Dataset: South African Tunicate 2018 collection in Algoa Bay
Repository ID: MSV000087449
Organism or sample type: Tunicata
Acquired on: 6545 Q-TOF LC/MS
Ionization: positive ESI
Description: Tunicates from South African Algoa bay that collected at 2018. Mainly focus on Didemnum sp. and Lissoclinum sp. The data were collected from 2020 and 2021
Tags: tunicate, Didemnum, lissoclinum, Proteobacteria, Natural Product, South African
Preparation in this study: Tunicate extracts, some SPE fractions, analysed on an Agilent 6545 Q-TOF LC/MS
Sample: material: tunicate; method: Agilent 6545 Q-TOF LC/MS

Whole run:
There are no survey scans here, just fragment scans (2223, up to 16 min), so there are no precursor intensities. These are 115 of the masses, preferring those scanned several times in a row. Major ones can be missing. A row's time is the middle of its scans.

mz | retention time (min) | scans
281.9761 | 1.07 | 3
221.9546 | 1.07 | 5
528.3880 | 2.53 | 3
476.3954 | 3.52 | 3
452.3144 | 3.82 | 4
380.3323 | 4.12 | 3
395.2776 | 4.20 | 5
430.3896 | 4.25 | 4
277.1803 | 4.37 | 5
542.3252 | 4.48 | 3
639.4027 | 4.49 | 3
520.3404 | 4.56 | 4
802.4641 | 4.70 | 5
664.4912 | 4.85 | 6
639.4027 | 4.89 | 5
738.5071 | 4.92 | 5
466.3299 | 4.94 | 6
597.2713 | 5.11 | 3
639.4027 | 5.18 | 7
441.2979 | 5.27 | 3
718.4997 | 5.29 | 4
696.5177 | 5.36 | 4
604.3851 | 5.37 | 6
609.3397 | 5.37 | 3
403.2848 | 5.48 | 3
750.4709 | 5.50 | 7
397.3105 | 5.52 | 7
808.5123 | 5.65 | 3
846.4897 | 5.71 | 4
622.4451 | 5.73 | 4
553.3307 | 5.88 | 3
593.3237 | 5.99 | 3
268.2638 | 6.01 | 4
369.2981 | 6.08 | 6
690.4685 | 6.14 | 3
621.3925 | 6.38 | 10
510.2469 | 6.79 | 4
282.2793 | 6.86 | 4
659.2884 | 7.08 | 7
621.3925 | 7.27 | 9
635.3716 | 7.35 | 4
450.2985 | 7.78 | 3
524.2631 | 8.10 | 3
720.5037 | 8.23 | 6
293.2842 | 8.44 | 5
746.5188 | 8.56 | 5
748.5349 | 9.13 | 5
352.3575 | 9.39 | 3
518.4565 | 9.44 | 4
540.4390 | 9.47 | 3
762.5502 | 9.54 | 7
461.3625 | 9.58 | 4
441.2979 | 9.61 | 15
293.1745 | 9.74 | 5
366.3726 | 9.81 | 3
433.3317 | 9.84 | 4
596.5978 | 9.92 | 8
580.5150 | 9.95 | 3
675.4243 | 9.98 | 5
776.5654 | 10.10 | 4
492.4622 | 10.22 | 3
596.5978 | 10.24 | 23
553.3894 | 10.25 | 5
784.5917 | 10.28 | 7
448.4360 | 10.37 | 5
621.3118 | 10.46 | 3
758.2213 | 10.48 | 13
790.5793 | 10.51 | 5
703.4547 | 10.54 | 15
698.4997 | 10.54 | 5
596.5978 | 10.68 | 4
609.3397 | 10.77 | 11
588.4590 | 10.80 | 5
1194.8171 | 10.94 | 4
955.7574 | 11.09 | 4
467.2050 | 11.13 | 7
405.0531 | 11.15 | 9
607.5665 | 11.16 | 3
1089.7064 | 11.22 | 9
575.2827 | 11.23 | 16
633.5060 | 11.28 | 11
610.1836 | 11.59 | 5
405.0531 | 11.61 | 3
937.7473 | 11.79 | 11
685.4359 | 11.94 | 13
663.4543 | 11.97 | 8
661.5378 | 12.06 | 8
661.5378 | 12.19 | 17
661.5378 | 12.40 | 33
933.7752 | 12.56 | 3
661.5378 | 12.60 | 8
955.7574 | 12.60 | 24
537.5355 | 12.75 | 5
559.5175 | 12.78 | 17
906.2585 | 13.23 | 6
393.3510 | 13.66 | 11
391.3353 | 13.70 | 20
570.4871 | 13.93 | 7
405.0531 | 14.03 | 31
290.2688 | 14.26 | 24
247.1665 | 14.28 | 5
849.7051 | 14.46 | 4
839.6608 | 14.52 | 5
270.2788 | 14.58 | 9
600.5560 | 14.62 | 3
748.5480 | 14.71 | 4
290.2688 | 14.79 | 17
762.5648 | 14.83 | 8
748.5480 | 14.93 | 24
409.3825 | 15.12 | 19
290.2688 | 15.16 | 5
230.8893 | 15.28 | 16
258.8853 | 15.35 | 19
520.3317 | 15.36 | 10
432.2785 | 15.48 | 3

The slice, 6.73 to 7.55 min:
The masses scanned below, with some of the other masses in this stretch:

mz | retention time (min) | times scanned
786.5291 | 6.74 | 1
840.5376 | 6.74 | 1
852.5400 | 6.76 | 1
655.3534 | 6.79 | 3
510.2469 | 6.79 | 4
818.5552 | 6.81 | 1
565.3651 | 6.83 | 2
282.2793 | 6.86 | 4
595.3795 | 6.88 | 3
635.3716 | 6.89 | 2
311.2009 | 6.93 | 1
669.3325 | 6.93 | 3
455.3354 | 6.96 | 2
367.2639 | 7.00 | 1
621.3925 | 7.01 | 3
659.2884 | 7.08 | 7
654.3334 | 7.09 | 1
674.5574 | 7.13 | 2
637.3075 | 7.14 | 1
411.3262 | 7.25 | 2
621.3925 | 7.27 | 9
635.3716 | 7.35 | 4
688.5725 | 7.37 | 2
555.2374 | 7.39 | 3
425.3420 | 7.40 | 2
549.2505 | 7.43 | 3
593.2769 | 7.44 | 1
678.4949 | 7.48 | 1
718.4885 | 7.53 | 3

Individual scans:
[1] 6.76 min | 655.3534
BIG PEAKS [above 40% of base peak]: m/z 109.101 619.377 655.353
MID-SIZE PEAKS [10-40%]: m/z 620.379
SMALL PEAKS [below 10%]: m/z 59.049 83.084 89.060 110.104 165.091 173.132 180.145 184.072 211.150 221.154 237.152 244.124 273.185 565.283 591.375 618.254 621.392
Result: Precursor loses HCl to 619.377. Low-mass fragments fit 109.101 C8H13+.

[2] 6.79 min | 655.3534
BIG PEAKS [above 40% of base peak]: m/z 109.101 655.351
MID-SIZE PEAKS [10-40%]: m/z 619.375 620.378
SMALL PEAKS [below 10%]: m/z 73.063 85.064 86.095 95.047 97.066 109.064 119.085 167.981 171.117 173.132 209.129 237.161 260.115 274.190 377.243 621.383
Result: Precursor loses HCl to 619.375. Low-mass fragments fit 173.132 C13H17+, 119.085 C9H11+, 109.101 C8H13+.

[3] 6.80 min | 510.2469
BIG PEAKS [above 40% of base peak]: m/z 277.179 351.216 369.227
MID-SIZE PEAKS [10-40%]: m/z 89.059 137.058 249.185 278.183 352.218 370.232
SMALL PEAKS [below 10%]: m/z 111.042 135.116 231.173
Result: Precursor loses C2H8NO4P to 369.227. Low-mass fragments fit 135.116 C10H15+, 89.059 C4H9O2+.

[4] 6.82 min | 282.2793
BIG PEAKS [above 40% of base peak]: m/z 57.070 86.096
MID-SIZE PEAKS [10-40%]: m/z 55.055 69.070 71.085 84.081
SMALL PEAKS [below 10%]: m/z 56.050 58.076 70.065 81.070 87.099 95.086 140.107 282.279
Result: Ion C18H36NO+, likely [M+H]+ of C18H35NO; structure open.
Annotated peaks: 282.279 = precursor | 140.107 = C8H14NO+ | 95.086 = C7H11+ | 86.096 = C5H12N+ | 84.081 = C5H10N+ | 81.070 = C6H9+ | 71.085 = C5H11+ | 70.065 = C4H8N+ | 69.070 = C5H9+ | 57.070 = C4H9+ | 56.050 = C3H6N+ | 55.055 = C4H7+

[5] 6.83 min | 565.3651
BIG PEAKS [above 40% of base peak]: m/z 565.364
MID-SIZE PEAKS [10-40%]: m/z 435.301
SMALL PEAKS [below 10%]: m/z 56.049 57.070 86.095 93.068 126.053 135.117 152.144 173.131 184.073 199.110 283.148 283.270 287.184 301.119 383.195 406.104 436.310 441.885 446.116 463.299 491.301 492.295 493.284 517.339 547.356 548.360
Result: Ion formula probably C29H54N2NaO5S+.
Annotated peaks: 565.364 = precursor | 548.360 = C29H53N2NaO4S+• | 547.356 = C29H52N2NaO4S+ (loss of H2O) | 493.284 = C25H44NNaO5S+• | 491.301 = C26H46NNaO4S+• | 436.310 = C22H46NO5S+ | 199.110 = C12H16NaO+ | 135.117 = C10H15+ | 57.070 = C4H9+ | 56.049 = C3H6N+

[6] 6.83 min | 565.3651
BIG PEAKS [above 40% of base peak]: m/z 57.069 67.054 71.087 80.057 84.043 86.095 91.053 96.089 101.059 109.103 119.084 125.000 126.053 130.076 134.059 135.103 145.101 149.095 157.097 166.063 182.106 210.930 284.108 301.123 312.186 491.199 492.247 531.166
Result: Low-mass fragments fit 145.101 C11H13+, 67.054 C5H7+, 57.069 C4H9+.

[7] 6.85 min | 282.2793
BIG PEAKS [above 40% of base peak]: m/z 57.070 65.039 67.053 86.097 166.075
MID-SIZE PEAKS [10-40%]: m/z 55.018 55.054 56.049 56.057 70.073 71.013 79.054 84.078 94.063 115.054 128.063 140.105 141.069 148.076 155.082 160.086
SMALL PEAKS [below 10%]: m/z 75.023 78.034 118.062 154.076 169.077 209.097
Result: Ion C18H36NO+, likely [M+H]+ of C18H35NO; structure open.

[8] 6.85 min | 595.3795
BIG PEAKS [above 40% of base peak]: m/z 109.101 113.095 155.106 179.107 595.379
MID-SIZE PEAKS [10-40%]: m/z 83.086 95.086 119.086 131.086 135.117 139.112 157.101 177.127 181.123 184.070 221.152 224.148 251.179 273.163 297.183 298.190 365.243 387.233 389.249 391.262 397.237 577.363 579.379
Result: Low-mass fragments fit 157.101 C12H13+, 135.117 C10H15+, 131.086 C10H11+, 119.086 C9H11+, 109.101 C8H13+, 95.086 C7H11+, 83.086 C6H11+.

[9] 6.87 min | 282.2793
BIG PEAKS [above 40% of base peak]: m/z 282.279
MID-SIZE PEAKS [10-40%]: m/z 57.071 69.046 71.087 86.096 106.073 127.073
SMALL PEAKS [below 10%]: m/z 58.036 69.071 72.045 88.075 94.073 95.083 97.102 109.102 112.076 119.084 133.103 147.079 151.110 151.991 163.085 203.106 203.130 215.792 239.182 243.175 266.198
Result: The ion is C18H36NO+.

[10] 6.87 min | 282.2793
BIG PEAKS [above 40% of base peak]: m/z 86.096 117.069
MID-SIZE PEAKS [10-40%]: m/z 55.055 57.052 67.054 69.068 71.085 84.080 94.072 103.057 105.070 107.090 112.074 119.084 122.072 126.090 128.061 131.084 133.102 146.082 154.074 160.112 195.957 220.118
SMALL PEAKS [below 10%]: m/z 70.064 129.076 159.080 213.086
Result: The ion is C18H36NO+.

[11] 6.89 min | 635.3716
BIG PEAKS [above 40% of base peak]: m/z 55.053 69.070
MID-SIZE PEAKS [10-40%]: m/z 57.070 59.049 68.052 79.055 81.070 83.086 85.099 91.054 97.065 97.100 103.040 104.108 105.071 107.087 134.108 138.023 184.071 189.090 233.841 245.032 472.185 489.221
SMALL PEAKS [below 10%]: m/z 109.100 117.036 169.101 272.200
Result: Low-mass fragments fit 169.101 C13H13+, 97.065 C6H9O+, 91.054 C7H7+, 83.086 C6H11+, 81.070 C6H9+, 69.070 C5H9+, 59.049 C3H7O+, 57.070 C4H9+.

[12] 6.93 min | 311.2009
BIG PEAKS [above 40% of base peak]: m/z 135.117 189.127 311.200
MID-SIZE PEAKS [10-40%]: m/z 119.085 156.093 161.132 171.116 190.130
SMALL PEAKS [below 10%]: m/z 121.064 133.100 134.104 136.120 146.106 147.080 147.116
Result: The ion is C21H27O2+.
Annotated peaks: 311.200 = precursor | 189.127 = C13H17O+ | 171.116 = C13H15+ | 161.132 = C12H17+ | 156.093 = C12H12+• | 147.116 = C11H15+ | 147.080 = C10H11O+ | 135.117 = C10H15+ | 121.064 = C8H9O+ | 119.085 = C9H11+

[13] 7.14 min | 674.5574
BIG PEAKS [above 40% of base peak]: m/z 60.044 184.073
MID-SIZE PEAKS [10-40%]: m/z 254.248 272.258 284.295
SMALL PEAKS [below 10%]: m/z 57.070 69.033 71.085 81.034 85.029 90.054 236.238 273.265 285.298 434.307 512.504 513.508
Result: Low-mass fragments fit 85.029 C4H5O2+, 60.044 C2H6NO+.

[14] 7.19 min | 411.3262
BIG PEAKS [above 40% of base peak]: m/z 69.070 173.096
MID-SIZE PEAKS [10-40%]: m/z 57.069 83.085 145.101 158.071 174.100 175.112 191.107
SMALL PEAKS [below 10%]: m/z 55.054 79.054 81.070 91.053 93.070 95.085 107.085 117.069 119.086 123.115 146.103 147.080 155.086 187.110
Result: Ion C28H43O2+, likely [M+H]+ of C28H42O2; structure open.
Candidates, with the chance of each: CC(C)C(C)C=CC(C)C1CCC2C3=C(CCC21C)C1(C)CCC(O)CC1=CC3=O as [M+H]+ (0.38) | Ergosterol peroxide, CC(C)C(C)C=CC(C)C1CCC2C1(C)CCC1C23C=CC2(CC(O)CCC12C)OO3 as [M+H-H2O]+ (0.05) | something else (0.57)
Annotated peaks: 191.107 = C12H15O2+ | 175.112 = C12H15O+ | 173.096 = C12H13O+ | 155.086 = C12H11+ | 147.080 = C10H11O+ | 145.101 = C11H13+ | 119.086 = C9H11+ | 117.069 = C9H9+ | 107.085 = C8H11+ | 95.085 = C7H11+ | 93.070 = C7H9+ | 91.053 = C7H7+ | 83.085 = C6H11+ | 81.070 = C6H9+ | 79.054 = C6H7+ | 69.070 = C5H9+ | 57.069 = C4H9+ | 55.054 = C4H7+

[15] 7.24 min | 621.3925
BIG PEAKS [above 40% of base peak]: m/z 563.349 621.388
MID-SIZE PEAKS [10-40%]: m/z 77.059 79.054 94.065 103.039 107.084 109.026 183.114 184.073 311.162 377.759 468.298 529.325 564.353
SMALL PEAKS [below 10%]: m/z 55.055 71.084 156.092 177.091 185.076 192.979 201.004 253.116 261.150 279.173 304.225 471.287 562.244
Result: Low-mass fragments fit 103.039 C4H7O3+, 94.065 C6H8N+, 79.054 C6H7+, 77.059 C3H9O2+, 55.055 C4H7+.

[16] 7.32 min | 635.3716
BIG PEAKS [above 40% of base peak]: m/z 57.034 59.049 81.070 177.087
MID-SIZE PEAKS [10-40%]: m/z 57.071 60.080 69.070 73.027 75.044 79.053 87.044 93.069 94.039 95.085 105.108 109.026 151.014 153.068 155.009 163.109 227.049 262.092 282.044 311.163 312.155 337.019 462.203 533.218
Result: Ion C40H52NaO5+, likely [M+Na]+ of C40H52O5; structure open. Another ion of the same compound would help confirm this.
Annotated peaks: 163.109 = C9H16NaO+ | 109.026 = C4H6NaO2+ | 95.085 = C7H11+ | 87.044 = C4H7O2+ | 81.070 = C6H9+ | 79.053 = C6H7+ | 75.044 = C3H7O2+ | 73.027 = C3H5O2+ | 69.070 = C5H9+ | 59.049 = C3H7O+ | 57.071 = C4H9+ | 57.034 = C3H5O+

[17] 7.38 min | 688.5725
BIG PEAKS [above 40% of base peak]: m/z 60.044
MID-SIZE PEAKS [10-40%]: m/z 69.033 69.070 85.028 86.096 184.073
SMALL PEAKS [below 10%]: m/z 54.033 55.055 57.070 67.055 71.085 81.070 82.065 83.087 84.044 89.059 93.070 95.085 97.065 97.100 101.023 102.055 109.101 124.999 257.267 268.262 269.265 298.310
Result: Low-mass fragments fit 109.101 C8H13+, 102.055 C4H8NO2+, 101.023 C4H5O3+, 97.100 C7H13+, 97.065 C6H9O+, 95.085 C7H11+, 89.059 C4H9O2+, 86.096 C5H12N+, 85.028 C4H5O2+, 84.044 C4H6NO+, 82.065 C5H8N+, 81.070 C6H9+, 71.085 C5H11+, 69.070 C5H9+, 60.044 C2H6NO+, 57.070 C4H9+.

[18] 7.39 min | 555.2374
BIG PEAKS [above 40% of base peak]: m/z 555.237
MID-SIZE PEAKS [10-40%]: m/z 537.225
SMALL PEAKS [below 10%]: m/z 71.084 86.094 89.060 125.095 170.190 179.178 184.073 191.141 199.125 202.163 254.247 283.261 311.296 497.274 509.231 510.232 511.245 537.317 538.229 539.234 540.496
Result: Precursor loses H2O to 537.225, CO2 to 511.245, CH2O2 to 509.231. Low-mass fragments fit 170.190 C11H24N+, 89.060 C4H9O2+.

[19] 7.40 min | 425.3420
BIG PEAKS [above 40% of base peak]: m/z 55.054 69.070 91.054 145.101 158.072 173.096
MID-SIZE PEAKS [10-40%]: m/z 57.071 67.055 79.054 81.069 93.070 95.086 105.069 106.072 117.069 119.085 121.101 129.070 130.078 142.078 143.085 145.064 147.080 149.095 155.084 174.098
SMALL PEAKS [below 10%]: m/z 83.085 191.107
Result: Ion formula probably C29H45O2+.
Annotated peaks: 191.107 = C12H15O2+ | 173.096 = C12H13O+ | 158.072 = C11H10O+• | 147.080 = C10H11O+ | 145.101 = C11H13+ | 145.064 = C10H9O+ | 143.085 = C11H11+ | 142.078 = C11H10+• | 130.078 = C10H10+• | 129.070 = C10H9+ | 121.101 = C9H13+ | 119.085 = C9H11+ | 117.069 = C9H9+ | 105.069 = C8H9+ | 95.086 = C7H11+ | 93.070 = C7H9+ | 91.054 = C7H7+ | 83.085 = C6H11+ | 81.069 = C6H9+ | 79.054 = C6H7+ | 69.070 = C5H9+ | 67.055 = C5H7+ | 57.071 = C4H9+ | 55.054 = C4H7+

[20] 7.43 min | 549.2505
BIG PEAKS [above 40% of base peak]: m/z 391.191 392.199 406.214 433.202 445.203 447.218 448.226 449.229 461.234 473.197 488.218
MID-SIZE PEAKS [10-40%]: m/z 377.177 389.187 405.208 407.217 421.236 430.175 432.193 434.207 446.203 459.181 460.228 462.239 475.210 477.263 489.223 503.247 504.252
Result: Ion C33H33N4O4+, likely [M+H]+ of C33H32N4O4; structure open.
Candidates for C33H32N4O4 [M+H]+, with the chance of each: C=Cc1c(C)c2cc3nc4c5c6[nH]c(cc7nc(cc1[nH]2)C(C)=C7CC)c(C)c6C(=O)OC5(O)C(=O)CCC4C3C (0.15) | something else (0.85)
Annotated peaks: 504.252 = C32H32N4O2+• | 488.218 = C31H28N4O2+• | 477.263 = C31H33N4O+ (loss of C2O3) | 473.197 = C30H25N4O2+ (loss of C3H8O2) | 461.234 = C30H29N4O+ (loss of C3H4O3) | 460.228 = C32H30NO2+ (loss of CH3N3O2) | 459.181 = C29H23N4O2+ (loss of C4H10O2) | 448.226 = C31H30NO2+ | 447.218 = C29H27N4O+ | 445.203 = C29H25N4O+ | 433.202 = C28H25N4O+ | 432.193 = C25H26N3O4+ | 430.175 = C25H24N3O4+ | 389.187 = C24H25N2O3+

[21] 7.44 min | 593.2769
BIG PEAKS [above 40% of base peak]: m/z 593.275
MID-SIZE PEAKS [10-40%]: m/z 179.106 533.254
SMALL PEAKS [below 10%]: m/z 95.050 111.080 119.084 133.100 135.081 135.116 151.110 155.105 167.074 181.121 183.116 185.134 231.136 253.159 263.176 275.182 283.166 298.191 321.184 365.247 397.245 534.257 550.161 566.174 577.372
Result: Ion formula probably C35H37N4O5+. This scan alone may not settle the call.
Annotated peaks: 593.275 = precursor | 533.254 = C33H33N4O3+ (loss of C2H4O2) | 321.184 = C22H25O2+ | 298.191 = C18H24N3O+ | 283.166 = C14H23N2O4+ | 263.176 = C15H23N2O2+ | 253.159 = C18H21O+ | 231.136 = C13H17N3O+• | 183.116 = C14H15+ | 181.121 = C9H15N3O+• | 151.110 = C8H13N3+• | 135.116 = C10H15+ | 135.081 = C9H11O+ | 111.080 = C7H11O+ | 95.050 = C6H7O+

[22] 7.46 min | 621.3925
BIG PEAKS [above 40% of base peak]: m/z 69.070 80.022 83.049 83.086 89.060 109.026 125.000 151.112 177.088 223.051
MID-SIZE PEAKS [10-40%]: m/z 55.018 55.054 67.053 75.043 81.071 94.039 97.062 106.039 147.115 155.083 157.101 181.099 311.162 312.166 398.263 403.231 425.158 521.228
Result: Low-mass fragments fit 157.101 C12H13+, 151.112 C10H15O+, 106.039 C5H4N3+, 94.039 C4H4N3+, 89.060 C4H9O2+, 83.086 C6H11+, 83.049 C5H7O+, 69.070 C5H9+, 55.054 C4H7+, 55.018 C3H3O+.

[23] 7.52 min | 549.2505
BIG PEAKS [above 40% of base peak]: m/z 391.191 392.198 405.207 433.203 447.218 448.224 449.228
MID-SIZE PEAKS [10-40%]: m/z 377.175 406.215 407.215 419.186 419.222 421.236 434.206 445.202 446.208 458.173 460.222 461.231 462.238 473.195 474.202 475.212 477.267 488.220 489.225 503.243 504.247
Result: Ion C33H33N4O4+, likely [M+H]+ of C33H32N4O4; structure open.
Candidates for C33H32N4O4 [M+H]+, with the chance of each: C=Cc1c(C)c2cc3nc4c5c6[nH]c(cc7nc(cc1[nH]2)C(C)=C7CC)c(C)c6C(=O)OC5(O)C(=O)CCC4C3C (0.15) | something else (0.85)
Annotated peaks: 503.243 = C32H31N4O2+ (loss of CH2O2) | 477.267 = C31H33N4O+ (loss of C2O3) | 475.212 = C30H27N4O2+ (loss of C3H6O2) | 473.195 = C30H25N4O2+ (loss of C3H8O2) | 460.222 = C27H30N3O4+ (loss of C6H3N) | 447.218 = C29H27N4O+ | 446.208 = C26H28N3O4+ | 445.202 = C29H25N4O+ | 433.203 = C28H25N4O+ | 419.186 = C27H23N4O+

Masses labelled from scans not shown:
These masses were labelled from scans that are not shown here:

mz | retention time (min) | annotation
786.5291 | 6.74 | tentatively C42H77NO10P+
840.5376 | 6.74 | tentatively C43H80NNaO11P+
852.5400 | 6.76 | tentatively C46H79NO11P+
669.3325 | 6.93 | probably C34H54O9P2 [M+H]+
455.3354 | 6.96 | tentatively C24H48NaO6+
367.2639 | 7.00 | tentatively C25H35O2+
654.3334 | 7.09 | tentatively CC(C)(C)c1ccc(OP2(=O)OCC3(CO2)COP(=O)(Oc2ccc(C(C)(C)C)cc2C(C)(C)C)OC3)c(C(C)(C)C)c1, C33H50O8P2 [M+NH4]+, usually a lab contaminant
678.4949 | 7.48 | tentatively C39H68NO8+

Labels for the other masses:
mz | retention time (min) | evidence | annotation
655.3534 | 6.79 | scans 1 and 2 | unassigned
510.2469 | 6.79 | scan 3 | unassigned
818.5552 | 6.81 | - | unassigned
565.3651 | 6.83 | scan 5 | tentatively C29H54N2NaO5S+
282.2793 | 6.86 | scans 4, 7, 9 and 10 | probably C18H35NO [M+H]+
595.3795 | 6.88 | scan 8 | unassigned
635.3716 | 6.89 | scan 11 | unassigned
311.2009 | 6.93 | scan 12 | C21H27O2+
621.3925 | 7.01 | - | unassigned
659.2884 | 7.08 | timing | probably [M+Na]+ of the molecule that gives 654.3334 (C33H50O8P2), usually a lab contaminant
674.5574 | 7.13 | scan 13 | unassigned
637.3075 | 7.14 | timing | probably [M+H]+ of the molecule that gives 654.3334 (C33H50O8P2), usually a lab contaminant
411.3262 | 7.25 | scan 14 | probably C28H42O2 [M+H]+
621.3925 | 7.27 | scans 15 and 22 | unassigned
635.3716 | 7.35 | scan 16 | probably C40H52O5 [M+Na]+
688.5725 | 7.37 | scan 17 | unassigned
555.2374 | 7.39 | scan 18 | unassigned
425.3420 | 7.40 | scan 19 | tentatively C29H45O2+
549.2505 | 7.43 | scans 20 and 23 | probably C33H32N4O4 [M+H]+
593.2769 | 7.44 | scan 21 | tentatively C35H37N4O5+
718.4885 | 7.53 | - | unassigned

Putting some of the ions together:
- At 7.09 min, 3 masses probably come from one molecule, tentatively CC(C)(C)c1ccc(OP2(=O)OCC3(CO2)COP(=O)(Oc2ccc(C(C)(C)C)cc2C(C)(C)C)OC3)c(C(C)(C)C)c1 (C33H50O8P2), usually a lab contaminant: 654.3334 [M+NH4]+, 637.3075 [M+H]+ and 659.2884 [M+Na]+.